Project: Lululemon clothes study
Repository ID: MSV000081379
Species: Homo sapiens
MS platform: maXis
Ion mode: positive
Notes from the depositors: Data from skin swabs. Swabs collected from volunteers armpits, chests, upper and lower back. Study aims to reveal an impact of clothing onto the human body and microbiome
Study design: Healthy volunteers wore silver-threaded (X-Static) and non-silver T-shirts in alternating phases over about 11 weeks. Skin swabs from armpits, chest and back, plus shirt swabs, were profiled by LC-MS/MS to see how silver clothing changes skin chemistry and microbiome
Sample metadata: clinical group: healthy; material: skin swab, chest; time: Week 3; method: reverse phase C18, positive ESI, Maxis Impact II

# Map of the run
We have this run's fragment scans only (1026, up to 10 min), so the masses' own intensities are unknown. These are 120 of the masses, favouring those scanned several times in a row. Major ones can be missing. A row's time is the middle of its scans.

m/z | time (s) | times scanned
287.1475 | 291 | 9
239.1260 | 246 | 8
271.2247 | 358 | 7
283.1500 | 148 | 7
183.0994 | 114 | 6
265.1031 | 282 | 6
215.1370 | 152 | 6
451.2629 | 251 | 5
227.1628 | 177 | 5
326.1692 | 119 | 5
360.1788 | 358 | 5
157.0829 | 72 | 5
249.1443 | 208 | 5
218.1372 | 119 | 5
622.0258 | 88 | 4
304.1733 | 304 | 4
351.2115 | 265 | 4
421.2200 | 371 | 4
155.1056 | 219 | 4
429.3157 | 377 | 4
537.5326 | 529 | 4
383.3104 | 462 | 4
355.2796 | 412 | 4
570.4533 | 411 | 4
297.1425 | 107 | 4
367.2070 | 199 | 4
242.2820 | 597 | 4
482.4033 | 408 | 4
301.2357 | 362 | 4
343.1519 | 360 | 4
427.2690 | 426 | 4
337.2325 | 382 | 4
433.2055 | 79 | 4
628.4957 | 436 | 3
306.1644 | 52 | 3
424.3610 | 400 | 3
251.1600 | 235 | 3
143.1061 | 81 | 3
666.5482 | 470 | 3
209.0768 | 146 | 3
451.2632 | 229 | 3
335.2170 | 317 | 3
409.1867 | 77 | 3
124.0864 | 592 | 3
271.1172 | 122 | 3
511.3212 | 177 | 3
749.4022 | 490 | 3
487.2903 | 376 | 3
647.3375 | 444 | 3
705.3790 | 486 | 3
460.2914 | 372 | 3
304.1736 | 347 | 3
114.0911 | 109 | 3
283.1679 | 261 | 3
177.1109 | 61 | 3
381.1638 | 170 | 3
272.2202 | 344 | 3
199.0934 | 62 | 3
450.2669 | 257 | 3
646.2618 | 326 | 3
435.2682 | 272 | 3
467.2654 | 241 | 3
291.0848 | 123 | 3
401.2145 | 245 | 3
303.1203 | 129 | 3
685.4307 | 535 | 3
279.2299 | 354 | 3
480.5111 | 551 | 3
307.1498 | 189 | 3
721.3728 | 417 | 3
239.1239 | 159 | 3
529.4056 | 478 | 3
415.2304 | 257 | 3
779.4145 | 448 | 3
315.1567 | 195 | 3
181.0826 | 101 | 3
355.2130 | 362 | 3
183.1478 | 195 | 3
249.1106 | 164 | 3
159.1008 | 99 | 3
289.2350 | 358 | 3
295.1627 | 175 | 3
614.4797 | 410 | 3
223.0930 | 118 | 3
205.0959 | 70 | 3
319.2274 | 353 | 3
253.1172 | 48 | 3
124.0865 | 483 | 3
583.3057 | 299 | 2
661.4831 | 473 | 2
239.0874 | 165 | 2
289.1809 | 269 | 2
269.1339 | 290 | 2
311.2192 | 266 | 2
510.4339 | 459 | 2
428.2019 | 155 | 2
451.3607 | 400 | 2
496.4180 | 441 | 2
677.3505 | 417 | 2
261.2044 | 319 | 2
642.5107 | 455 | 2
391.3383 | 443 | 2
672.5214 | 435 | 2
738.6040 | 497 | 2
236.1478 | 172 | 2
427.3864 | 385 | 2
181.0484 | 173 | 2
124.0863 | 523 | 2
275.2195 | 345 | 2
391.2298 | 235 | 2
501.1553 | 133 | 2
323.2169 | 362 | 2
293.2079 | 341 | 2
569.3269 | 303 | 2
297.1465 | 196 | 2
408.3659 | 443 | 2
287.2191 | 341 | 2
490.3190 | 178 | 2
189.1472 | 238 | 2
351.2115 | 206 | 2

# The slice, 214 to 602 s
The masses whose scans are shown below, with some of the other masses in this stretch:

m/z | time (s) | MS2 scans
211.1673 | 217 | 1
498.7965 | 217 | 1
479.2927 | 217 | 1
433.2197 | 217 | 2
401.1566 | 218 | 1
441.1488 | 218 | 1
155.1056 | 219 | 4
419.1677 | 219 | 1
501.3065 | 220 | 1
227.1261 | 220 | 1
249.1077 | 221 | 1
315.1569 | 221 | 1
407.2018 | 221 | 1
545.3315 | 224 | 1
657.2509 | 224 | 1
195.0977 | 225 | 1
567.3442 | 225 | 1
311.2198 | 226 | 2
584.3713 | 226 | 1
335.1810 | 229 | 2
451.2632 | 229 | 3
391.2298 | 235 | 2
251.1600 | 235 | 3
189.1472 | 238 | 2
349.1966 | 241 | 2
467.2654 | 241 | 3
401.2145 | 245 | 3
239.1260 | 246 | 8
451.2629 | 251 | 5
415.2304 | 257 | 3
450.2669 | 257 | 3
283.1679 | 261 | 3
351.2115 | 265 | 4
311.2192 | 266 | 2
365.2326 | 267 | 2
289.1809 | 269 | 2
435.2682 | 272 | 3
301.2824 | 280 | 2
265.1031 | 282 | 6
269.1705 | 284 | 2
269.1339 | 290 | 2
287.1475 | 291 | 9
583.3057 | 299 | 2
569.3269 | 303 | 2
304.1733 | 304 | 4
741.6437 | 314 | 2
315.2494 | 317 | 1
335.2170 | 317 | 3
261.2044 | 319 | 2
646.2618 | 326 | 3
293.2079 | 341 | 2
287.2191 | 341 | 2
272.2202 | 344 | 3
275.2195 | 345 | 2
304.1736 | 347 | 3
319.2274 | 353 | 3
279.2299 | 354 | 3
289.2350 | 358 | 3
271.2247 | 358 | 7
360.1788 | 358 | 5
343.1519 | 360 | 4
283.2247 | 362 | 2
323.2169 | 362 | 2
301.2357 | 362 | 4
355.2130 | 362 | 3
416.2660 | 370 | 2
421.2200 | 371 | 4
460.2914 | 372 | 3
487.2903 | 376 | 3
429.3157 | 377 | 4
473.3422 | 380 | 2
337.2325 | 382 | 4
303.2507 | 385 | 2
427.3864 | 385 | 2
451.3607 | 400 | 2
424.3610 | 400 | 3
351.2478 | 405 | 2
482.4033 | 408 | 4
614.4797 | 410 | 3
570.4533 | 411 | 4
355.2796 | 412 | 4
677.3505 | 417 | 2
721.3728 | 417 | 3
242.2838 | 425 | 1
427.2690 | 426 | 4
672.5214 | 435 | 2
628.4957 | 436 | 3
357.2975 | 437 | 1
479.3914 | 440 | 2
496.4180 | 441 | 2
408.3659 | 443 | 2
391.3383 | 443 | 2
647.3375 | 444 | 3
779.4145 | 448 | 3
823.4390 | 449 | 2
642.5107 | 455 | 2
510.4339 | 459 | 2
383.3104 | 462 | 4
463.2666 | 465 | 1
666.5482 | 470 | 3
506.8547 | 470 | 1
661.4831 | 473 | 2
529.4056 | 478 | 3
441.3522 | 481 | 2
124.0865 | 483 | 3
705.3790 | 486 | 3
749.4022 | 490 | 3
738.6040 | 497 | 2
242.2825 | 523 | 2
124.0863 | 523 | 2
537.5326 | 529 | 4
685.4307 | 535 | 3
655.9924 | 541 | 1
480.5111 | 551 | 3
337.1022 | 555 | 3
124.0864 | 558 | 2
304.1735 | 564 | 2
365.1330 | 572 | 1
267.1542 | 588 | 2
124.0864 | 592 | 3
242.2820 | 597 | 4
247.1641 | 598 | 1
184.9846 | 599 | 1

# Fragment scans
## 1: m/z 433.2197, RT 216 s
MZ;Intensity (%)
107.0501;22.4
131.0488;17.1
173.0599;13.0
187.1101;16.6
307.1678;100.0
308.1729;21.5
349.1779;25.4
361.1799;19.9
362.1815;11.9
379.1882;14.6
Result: C24H33O7+; most likely C24H32O7 as [M+H]+. No structure assigned. This scan alone may not settle the call.
Assigned peaks:
107.0501 = C7H7O+
131.0488 = C9H7O+
173.0599 = C11H9O2+
187.1101 = C13H15O+
307.1678 = C21H23O2+
349.1779 = C23H25O3+
361.1799 = C24H25O3+
379.1882 = C24H27O4+

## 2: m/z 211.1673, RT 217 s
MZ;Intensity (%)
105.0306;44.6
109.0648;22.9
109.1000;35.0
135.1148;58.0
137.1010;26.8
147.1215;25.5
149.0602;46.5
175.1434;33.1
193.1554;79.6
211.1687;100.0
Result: Ion formula C13H23O2+; adduct and structure open. This scan alone may not settle the call. Some main peaks are unassigned, so the spectrum may be mixed.

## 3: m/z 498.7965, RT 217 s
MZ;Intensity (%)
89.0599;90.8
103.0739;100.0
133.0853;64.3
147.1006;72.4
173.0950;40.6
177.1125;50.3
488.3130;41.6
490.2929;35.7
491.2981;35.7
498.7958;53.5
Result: By mass alone: 89.0599 C4H9O2+.

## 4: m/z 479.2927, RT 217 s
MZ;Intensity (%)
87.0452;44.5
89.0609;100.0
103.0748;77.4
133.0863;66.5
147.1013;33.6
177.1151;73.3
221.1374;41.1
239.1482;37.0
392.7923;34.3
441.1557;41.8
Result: By mass alone: 89.0609 C4H9O2+, 87.0452 C4H7O2+.

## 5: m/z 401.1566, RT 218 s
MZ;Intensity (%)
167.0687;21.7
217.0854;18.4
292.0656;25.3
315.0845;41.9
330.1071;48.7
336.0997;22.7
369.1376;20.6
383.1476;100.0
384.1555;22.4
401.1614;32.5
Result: Tentative composition C22H25O7+. This scan alone may not settle the call.
Assigned peaks:
167.0687 = C9H11O3+
217.0854 = C13H13O3+
315.0845 = C17H15O6+
369.1376 = C21H21O6+
383.1476 = C22H23O6+
401.1614 = C22H25O7+ (precursor)

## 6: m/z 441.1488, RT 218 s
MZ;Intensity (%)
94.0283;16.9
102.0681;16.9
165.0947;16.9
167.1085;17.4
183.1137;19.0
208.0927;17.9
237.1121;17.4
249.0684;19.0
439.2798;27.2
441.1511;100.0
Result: Ion formula C22H26NaO8+; adduct and structure open. Another ion of the same compound would help confirm this.

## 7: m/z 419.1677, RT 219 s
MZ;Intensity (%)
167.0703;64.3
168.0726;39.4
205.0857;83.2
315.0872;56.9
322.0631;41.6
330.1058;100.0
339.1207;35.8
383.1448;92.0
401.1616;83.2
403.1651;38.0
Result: Tentative composition C22H27O8+. This scan alone may not settle the call. Some main peaks are unassigned, so the spectrum may be mixed.

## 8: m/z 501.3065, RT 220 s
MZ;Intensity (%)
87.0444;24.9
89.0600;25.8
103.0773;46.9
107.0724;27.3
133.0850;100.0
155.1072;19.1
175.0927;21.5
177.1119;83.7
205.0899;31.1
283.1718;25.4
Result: By mass alone: 103.0773 C5H11O2+, 89.0600 C4H9O2+, 87.0444 C4H7O2+.

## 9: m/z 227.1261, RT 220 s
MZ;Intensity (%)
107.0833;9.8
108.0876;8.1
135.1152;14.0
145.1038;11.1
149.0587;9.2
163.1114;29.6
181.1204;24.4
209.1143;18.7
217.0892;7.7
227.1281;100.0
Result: Tentative composition C12H19O4+.

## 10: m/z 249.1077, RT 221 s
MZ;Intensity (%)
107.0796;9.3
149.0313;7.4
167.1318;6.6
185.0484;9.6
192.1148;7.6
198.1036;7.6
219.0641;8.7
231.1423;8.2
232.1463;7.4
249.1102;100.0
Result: Ion formula C12H18NaO4+; adduct and structure open. Another ion of the same compound would help confirm this.

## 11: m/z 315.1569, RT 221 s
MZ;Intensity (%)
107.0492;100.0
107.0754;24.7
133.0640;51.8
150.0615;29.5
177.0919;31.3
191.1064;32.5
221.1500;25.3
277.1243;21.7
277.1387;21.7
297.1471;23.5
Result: Tentative composition C19H23O4+. Some main peaks are unassigned, so the spectrum may be mixed.

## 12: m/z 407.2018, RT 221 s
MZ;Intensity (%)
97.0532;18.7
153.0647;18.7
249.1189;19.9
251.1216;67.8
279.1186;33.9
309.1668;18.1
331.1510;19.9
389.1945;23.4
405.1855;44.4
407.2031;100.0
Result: Tentative formulas, best first: C17H31N2O9+ 0.48. Precursor loses H2O to 389.1945.

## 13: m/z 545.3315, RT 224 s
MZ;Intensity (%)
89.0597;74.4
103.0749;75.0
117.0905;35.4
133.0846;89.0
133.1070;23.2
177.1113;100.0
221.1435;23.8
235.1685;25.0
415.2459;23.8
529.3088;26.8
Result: Tentative composition C28H49O10+.
Assigned peaks:
89.0597 = C4H9O2+
103.0749 = C5H11O2+
117.0905 = C6H13O2+
133.0846 = C6H13O3+
177.1113 = C8H17O4+
235.1685 = C15H23O2+
415.2459 = C25H35O5+

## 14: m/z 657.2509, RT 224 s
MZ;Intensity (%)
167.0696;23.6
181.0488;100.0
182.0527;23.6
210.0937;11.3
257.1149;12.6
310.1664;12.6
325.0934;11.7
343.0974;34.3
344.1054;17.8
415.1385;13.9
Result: Tentative composition C34H41O13+. This scan alone may not settle the call.
Assigned peaks:
167.0696 = C9H11O3+
181.0488 = C9H9O4+
257.1149 = C16H17O3+
325.0934 = C15H17O8+
343.0974 = C22H15O4+
415.1385 = C22H23O8+

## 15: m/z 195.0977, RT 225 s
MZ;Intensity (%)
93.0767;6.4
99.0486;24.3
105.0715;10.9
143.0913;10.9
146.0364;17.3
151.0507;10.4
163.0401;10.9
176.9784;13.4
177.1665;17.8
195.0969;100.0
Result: Tentative composition C9H16NaO3+. This scan alone may not settle the call.

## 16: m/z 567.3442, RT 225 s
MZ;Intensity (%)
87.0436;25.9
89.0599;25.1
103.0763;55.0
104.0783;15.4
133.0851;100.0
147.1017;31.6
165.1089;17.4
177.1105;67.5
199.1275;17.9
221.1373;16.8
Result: By mass alone: 89.0599 C4H9O2+, 87.0436 C4H7O2+.

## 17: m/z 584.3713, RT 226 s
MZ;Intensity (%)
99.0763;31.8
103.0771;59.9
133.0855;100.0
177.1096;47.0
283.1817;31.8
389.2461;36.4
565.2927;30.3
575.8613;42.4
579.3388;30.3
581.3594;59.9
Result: By mass alone: 103.0771 C5H11O2+.

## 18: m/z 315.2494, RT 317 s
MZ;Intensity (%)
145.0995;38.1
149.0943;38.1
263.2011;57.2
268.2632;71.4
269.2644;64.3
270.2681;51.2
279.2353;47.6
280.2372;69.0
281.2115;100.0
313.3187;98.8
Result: Unknown.

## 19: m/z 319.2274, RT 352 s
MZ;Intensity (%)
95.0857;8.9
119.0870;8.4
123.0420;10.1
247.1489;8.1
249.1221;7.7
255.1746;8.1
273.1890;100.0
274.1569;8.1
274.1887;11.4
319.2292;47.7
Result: Tentative composition C20H31O3+. This scan alone may not settle the call. Some main peaks are unassigned, so the spectrum may be mixed.

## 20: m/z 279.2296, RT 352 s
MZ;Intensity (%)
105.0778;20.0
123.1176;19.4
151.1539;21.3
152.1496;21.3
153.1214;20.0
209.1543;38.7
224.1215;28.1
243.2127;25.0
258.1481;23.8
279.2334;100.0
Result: Ion formula C18H31O2+; adduct and structure open. This scan alone may not settle the call. Some main peaks are unassigned, so the spectrum may be mixed.

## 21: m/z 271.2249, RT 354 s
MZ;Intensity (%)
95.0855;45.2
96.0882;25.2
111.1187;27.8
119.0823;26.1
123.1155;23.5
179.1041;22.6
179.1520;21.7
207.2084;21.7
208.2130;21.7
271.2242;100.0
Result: Tentative composition C16H31O3+. This scan alone may not settle the call.

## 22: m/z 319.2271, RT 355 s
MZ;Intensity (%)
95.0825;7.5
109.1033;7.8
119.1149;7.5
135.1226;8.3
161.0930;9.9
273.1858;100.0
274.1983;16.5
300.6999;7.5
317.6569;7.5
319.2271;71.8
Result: C20H31O3+; most likely C20H30O3 as [M+H]+. No structure assigned.
Chance of each structure for C20H30O3 [M+H]+:
ethyl 8-(4-tert-butylphenyl)-8-oxooctanoate, CCOC(=O)CCCCCCC(=O)c1ccc(C(C)(C)C)cc1, p=0.21
ethyl 7-oxo-7-(4-pentylphenyl)heptanoate, CCCCCc1ccc(C(=O)CCCCCC(=O)OCC)cc1, p=0.12
ethyl 2-[2-(3-phenylpropyl)hexyl]oxirane-2-carboxylate, CCCCC(CCCc1ccccc1)CC1(C(=O)OCC)CO1, p=0.07
ethyl 6-(4-hexylphenyl)-6-oxohexanoate, CCCCCCc1ccc(C(=O)CCCCC(=O)OCC)cc1, p=0.03
other, p=0.57
Assigned peaks:
273.1858 = C18H25O2+
319.2271 = C20H31O3+ (precursor)

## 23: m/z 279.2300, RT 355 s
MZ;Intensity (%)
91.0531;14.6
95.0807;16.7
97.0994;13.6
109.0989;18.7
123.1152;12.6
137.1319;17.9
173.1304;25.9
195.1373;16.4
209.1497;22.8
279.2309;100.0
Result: Tentative composition C18H31O2+.

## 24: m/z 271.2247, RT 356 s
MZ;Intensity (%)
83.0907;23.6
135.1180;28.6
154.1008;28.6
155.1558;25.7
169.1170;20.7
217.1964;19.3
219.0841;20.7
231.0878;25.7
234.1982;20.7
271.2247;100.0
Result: Tentative composition C16H31O3+. This scan alone may not settle the call.

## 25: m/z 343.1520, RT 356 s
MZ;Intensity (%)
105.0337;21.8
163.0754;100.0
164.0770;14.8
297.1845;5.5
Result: Likely Di(propylene glycol) dibenzoate, CC(COCC(C)OC(=O)c1ccccc1)OC(=O)c1ccccc1 or a close isomer (C20H22O5, [M+H]+). This scan alone may not settle the call.
Chance of each structure for C20H22O5 [M+H]+:
Di(propylene glycol) dibenzoate, CC(COCC(C)OC(=O)c1ccccc1)OC(=O)c1ccccc1, p=0.47
2-(2-benzoyloxypropoxy)propyl benzoate, CC(COC(=O)c1ccccc1)OCC(C)OC(=O)c1ccccc1, p=0.07
3-(3-benzoyloxypropoxy)propyl benzoate, O=C(OCCCOCCCOC(=O)c1ccccc1)c1ccccc1, p=0.07
other, p=0.39
Assigned peaks:
105.0337 = C7H5O+
163.0754 = C10H11O2+

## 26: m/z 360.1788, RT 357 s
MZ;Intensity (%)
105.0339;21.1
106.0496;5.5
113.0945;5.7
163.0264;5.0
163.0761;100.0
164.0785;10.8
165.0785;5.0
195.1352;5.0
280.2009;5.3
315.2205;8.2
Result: Elutes with scan 25, and together they fit one molecule, C20H22O5, as [M+H]+ there and [M+NH4]+ here. The ion is then C20H26NO5+.
Assigned peaks:
105.0339 = C7H5O+
106.0496 = C3H8NO3+
113.0945 = C7H13O+
163.0761 = C10H11O2+

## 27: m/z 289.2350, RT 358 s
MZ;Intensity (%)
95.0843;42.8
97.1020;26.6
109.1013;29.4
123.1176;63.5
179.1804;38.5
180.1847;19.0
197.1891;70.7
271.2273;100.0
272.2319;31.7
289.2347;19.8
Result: Tentatively the lipid MG 13:0 (C16H32O4, [M+H]+).
Assigned peaks:
95.0843 = C7H11+
97.1020 = C7H13+
109.1013 = C8H13+
123.1176 = C9H15+
179.1804 = C13H23+
197.1891 = C13H25O+
271.2273 = C16H31O3+
289.2347 = C16H33O4+ (precursor)

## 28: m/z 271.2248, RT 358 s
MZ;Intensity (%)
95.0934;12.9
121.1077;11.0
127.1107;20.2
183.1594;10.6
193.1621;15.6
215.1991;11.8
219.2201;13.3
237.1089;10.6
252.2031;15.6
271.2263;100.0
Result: Tentative composition C16H31O3+. This scan alone may not settle the call.

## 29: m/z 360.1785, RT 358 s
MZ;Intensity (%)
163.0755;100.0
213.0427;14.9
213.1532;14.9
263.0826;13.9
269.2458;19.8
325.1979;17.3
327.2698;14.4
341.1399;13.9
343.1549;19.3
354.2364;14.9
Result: Elutes with scan 25, and together they fit one molecule, C20H22O5, as [M+H]+ there and [M+NH4]+ here. So this ion is probably C20H26NO5+.

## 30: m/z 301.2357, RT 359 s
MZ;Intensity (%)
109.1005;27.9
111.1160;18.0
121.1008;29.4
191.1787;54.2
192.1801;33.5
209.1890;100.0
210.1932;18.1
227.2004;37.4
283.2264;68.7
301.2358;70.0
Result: C17H33O4+; most likely C17H32O4 as [M+H]+. No structure assigned. Likely class: Glycerolipids.
Assigned peaks:
109.1005 = C8H13+
111.1160 = C8H15+
121.1008 = C9H13+
191.1787 = C14H23+
209.1890 = C14H25O+
227.2004 = C14H27O2+
283.2264 = C17H31O3+
301.2358 = C17H33O4+ (precursor)

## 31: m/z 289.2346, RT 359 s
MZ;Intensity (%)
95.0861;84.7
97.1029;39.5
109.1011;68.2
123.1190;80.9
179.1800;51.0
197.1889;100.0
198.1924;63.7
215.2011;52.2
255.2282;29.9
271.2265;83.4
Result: Tentatively the lipid MG 13:0 (C16H32O4, [M+H]+).
Assigned peaks:
95.0861 = C7H11+
97.1029 = C7H13+
109.1011 = C8H13+
179.1800 = C13H23+
197.1889 = C13H25O+
215.2011 = C13H27O2+
271.2265 = C16H31O3+

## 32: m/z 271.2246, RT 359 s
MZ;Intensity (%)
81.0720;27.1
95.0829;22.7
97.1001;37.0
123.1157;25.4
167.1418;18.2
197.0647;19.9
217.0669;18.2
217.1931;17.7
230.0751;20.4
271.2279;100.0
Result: Tentative composition C16H31O3+. This scan alone may not settle the call. Some main peaks are unassigned, so the spectrum may be mixed.

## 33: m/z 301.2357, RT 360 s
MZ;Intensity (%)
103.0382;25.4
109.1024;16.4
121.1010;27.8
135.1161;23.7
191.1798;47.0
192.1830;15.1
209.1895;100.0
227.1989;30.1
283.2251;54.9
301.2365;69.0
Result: C17H33O4+; most likely C17H32O4 as [M+H]+. No structure assigned. Likely class: Glycerolipids.
Assigned peaks:
103.0382 = C4H7O3+
109.1024 = C8H13+
121.1010 = C9H13+
135.1161 = C10H15+
191.1798 = C14H23+
209.1895 = C14H25O+
227.1989 = C14H27O2+
283.2251 = C17H31O3+
301.2365 = C17H33O4+ (precursor)

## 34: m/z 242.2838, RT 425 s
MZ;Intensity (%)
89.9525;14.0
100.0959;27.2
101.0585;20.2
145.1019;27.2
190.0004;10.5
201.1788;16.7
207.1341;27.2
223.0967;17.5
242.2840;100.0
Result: Tentative composition C16H36N+.

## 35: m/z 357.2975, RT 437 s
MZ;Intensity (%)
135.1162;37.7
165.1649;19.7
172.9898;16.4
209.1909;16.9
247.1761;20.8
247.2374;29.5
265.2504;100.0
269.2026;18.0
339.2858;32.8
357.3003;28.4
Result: Tentative composition C21H41O4+.

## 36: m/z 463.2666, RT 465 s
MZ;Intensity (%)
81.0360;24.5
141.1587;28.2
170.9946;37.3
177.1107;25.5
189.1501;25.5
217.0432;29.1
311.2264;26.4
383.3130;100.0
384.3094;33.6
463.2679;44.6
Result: Precursor loses SO3 to 383.3130.

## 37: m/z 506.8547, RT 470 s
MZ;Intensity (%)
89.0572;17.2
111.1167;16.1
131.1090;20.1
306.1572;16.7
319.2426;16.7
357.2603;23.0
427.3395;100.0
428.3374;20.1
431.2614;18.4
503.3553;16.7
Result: By mass alone: 111.1167 C8H15+.

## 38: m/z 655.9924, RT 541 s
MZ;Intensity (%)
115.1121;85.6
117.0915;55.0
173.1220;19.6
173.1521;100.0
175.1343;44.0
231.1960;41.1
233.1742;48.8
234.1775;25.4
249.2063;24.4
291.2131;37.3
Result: No confident match or formula.

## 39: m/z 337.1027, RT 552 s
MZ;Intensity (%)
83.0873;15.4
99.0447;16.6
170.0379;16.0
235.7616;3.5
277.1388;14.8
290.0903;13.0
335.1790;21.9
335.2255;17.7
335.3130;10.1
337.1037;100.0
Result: Tentative composition C18H18NaO5+. Another ion of the same compound would help confirm this.

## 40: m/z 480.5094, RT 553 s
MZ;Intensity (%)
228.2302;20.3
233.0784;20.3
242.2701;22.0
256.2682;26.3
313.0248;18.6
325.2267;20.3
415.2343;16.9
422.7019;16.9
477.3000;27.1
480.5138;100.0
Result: Tentative composition C32H66NO+. This scan alone may not settle the call. Some main peaks are unassigned, so the spectrum may be mixed.

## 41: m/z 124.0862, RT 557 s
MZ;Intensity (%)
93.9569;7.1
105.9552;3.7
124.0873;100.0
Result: Tentative composition C6H10N3+.

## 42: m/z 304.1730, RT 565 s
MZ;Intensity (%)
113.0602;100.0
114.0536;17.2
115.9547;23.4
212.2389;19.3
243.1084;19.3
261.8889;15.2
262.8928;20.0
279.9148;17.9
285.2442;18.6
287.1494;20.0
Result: C14H26NO6+; most likely C14H22O6 as [M+NH4]+. No structure assigned. This scan alone may not settle the call.
Chance of each structure for C14H22O6 [M+NH4]+:
C=C(C)C(=O)OCCOCCOCCOC(=O)C(=C)C, p=0.45
CC=CC(=O)OCCOCCOCCOC(=O)C=CC, p=0.04
other, p=0.51
Assigned peaks:
113.0602 = C6H9O2+
287.1494 = C14H23O6+

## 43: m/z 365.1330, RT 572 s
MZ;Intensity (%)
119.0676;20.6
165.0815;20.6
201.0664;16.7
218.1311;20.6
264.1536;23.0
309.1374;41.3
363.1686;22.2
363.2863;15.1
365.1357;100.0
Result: Tentative composition C20H22NaO5+. Another ion of the same compound would help confirm this.

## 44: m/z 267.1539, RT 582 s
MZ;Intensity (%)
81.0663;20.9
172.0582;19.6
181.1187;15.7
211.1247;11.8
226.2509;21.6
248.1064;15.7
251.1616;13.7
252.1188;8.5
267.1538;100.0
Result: Tentative composition C13H24NaO4+. This scan alone may not settle the call.

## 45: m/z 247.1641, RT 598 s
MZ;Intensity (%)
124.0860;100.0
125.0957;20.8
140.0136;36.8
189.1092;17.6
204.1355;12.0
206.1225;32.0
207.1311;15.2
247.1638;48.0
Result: Tentative composition C12H19N6+. This scan alone may not settle the call.
Assigned peaks:
124.0860 = C6H10N3+
247.1638 = C12H19N6+ (precursor)

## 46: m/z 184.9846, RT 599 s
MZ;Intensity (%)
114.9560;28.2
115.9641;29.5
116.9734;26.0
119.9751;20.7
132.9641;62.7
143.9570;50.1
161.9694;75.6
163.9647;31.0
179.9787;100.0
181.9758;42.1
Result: Likely inorganic or metal-containing ion. This scan alone may not settle the call.

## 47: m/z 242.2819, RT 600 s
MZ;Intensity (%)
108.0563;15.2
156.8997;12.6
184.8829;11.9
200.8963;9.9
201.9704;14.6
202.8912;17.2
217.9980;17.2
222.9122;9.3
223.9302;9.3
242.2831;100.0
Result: Tentative composition C16H36N+. This scan alone may not settle the call.

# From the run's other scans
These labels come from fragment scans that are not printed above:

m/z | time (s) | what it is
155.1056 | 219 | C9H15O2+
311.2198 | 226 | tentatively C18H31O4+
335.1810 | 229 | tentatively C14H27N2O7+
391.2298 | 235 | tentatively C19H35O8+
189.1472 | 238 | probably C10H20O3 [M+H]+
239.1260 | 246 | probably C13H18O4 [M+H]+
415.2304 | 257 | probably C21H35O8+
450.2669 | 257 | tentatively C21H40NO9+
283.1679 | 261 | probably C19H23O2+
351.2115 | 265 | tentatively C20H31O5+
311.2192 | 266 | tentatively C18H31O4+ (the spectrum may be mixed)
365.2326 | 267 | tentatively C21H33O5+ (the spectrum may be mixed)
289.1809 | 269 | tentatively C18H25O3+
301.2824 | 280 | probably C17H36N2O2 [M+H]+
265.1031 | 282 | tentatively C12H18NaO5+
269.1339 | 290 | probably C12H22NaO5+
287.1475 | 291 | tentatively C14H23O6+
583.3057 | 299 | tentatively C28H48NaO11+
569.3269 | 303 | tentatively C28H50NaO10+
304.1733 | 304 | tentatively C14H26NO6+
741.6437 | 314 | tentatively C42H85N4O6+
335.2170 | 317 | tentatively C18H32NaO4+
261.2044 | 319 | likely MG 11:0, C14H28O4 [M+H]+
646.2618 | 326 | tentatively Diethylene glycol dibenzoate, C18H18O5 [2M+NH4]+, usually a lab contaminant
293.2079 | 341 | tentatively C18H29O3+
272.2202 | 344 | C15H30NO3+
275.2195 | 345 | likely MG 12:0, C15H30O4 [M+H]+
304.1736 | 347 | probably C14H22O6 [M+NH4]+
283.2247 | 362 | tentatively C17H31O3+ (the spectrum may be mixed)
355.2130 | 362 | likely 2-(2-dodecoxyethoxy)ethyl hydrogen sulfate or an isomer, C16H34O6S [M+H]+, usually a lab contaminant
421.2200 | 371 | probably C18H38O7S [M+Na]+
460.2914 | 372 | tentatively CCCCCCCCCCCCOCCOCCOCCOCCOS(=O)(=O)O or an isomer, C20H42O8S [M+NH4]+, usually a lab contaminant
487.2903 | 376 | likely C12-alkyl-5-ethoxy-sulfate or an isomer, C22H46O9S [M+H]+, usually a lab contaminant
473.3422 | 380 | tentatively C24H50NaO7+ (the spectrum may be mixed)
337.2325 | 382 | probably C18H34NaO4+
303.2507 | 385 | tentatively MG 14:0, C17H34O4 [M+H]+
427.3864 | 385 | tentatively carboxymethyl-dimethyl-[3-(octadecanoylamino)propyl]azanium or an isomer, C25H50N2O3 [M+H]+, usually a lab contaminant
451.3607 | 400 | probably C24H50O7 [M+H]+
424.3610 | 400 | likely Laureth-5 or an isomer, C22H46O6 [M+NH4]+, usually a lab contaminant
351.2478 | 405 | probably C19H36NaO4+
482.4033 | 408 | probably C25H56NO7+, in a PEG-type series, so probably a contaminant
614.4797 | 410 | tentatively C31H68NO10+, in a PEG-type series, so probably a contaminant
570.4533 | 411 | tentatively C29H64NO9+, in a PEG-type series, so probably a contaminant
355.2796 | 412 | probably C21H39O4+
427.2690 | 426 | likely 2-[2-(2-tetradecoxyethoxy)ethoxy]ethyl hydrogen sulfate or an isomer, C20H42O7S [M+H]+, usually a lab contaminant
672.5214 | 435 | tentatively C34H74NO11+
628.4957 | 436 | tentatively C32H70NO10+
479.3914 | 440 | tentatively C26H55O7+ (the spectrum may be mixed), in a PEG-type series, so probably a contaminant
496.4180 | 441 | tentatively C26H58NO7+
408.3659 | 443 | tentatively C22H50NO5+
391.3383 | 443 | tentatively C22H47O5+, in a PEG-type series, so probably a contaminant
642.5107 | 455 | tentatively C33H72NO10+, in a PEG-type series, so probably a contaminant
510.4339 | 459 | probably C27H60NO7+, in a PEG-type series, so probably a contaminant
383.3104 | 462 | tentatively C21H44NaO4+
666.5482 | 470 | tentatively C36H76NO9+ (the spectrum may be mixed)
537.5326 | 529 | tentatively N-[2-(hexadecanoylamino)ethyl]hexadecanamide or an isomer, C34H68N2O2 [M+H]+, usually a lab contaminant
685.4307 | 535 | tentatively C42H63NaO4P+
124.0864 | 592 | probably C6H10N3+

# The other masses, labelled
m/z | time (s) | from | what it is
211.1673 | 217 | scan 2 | probably C13H23O2+ (the spectrum may be mixed)
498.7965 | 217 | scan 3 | no label
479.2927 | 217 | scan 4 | no label
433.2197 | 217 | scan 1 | probably C24H32O7 [M+H]+
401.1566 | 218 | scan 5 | tentatively C22H25O7+
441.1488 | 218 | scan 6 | probably C22H26NaO8+
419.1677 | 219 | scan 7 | tentatively C22H27O8+ (the spectrum may be mixed)
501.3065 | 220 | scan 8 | no label
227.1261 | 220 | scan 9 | tentatively C12H19O4+
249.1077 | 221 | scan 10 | probably C12H18NaO4+
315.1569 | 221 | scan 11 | tentatively C19H23O4+ (the spectrum may be mixed)
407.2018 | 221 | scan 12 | no label
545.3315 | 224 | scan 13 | tentatively C28H49O10+
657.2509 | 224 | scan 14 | tentatively C34H41O13+
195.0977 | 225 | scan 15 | tentatively C9H16NaO3+
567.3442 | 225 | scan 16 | no label
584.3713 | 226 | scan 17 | no label
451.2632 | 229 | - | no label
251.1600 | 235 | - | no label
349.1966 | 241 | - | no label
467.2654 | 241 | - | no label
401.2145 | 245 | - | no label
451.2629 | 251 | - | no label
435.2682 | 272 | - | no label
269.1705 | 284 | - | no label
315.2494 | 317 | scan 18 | no label
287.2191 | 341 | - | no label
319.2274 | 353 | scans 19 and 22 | probably C20H30O3 [M+H]+
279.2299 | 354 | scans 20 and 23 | probably C18H31O2+ (the spectrum may be mixed)
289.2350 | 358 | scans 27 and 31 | tentatively MG 13:0, C16H32O4 [M+H]+, often an added standard
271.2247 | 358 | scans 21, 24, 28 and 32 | tentatively C16H31O3+
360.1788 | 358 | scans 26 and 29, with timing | probably [M+NH4]+ of the molecule that gives 343.1519 (likely Di(propylene glycol) dibenzoate or an isomer), usually a lab contaminant
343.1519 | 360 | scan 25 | likely Di(propylene glycol) dibenzoate or an isomer, C20H22O5 [M+H]+, usually a lab contaminant
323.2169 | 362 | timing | probably [M+Na]+ of the molecule that gives 301.2357 (C17H32O4)
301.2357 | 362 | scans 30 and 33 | probably C17H32O4 [M+H]+
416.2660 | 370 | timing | probably [M+NH4]+ of the molecule that gives 421.2200 (C18H38O7S)
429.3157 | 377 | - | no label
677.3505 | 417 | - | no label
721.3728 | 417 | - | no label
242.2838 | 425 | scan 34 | tentatively C16H36N+
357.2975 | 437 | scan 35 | tentatively C21H41O4+
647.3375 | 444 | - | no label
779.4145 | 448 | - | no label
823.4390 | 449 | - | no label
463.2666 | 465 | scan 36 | no label
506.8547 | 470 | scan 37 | no label
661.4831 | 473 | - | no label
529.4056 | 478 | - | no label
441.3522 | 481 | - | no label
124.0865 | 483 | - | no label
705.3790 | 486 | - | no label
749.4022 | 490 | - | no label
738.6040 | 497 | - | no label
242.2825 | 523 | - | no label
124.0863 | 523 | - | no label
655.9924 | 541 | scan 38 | no label
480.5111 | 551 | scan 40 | tentatively C32H66NO+ (the spectrum may be mixed)
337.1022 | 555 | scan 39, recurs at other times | tentatively C18H18NaO5+ (perhaps background, or a peak's tail)
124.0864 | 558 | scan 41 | tentatively C6H10N3+
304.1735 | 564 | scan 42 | probably C14H22O6 [M+NH4]+
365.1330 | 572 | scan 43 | tentatively C20H22NaO5+
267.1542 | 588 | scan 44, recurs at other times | tentatively C13H24NaO4+ (perhaps background, or a peak's tail)
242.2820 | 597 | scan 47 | tentatively C16H36N+
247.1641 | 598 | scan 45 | tentatively C12H19N6+
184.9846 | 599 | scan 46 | probably an inorganic or metal-containing ion

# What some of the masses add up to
- At 360 s, 2 masses probably come from one molecule, likely Di(propylene glycol) dibenzoate or an isomer (C20H22O5), usually a lab contaminant: 343.1519 [M+H]+ and 360.1788 [M+NH4]+.
- At 362 s, 2 masses probably come from one molecule, C17H32O4: 301.2357 [M+H]+ and 323.2169 [M+Na]+.
- At 371 s, 2 masses probably come from one molecule, C18H38O7S: 421.2200 [M+Na]+ and 416.2660 [M+NH4]+.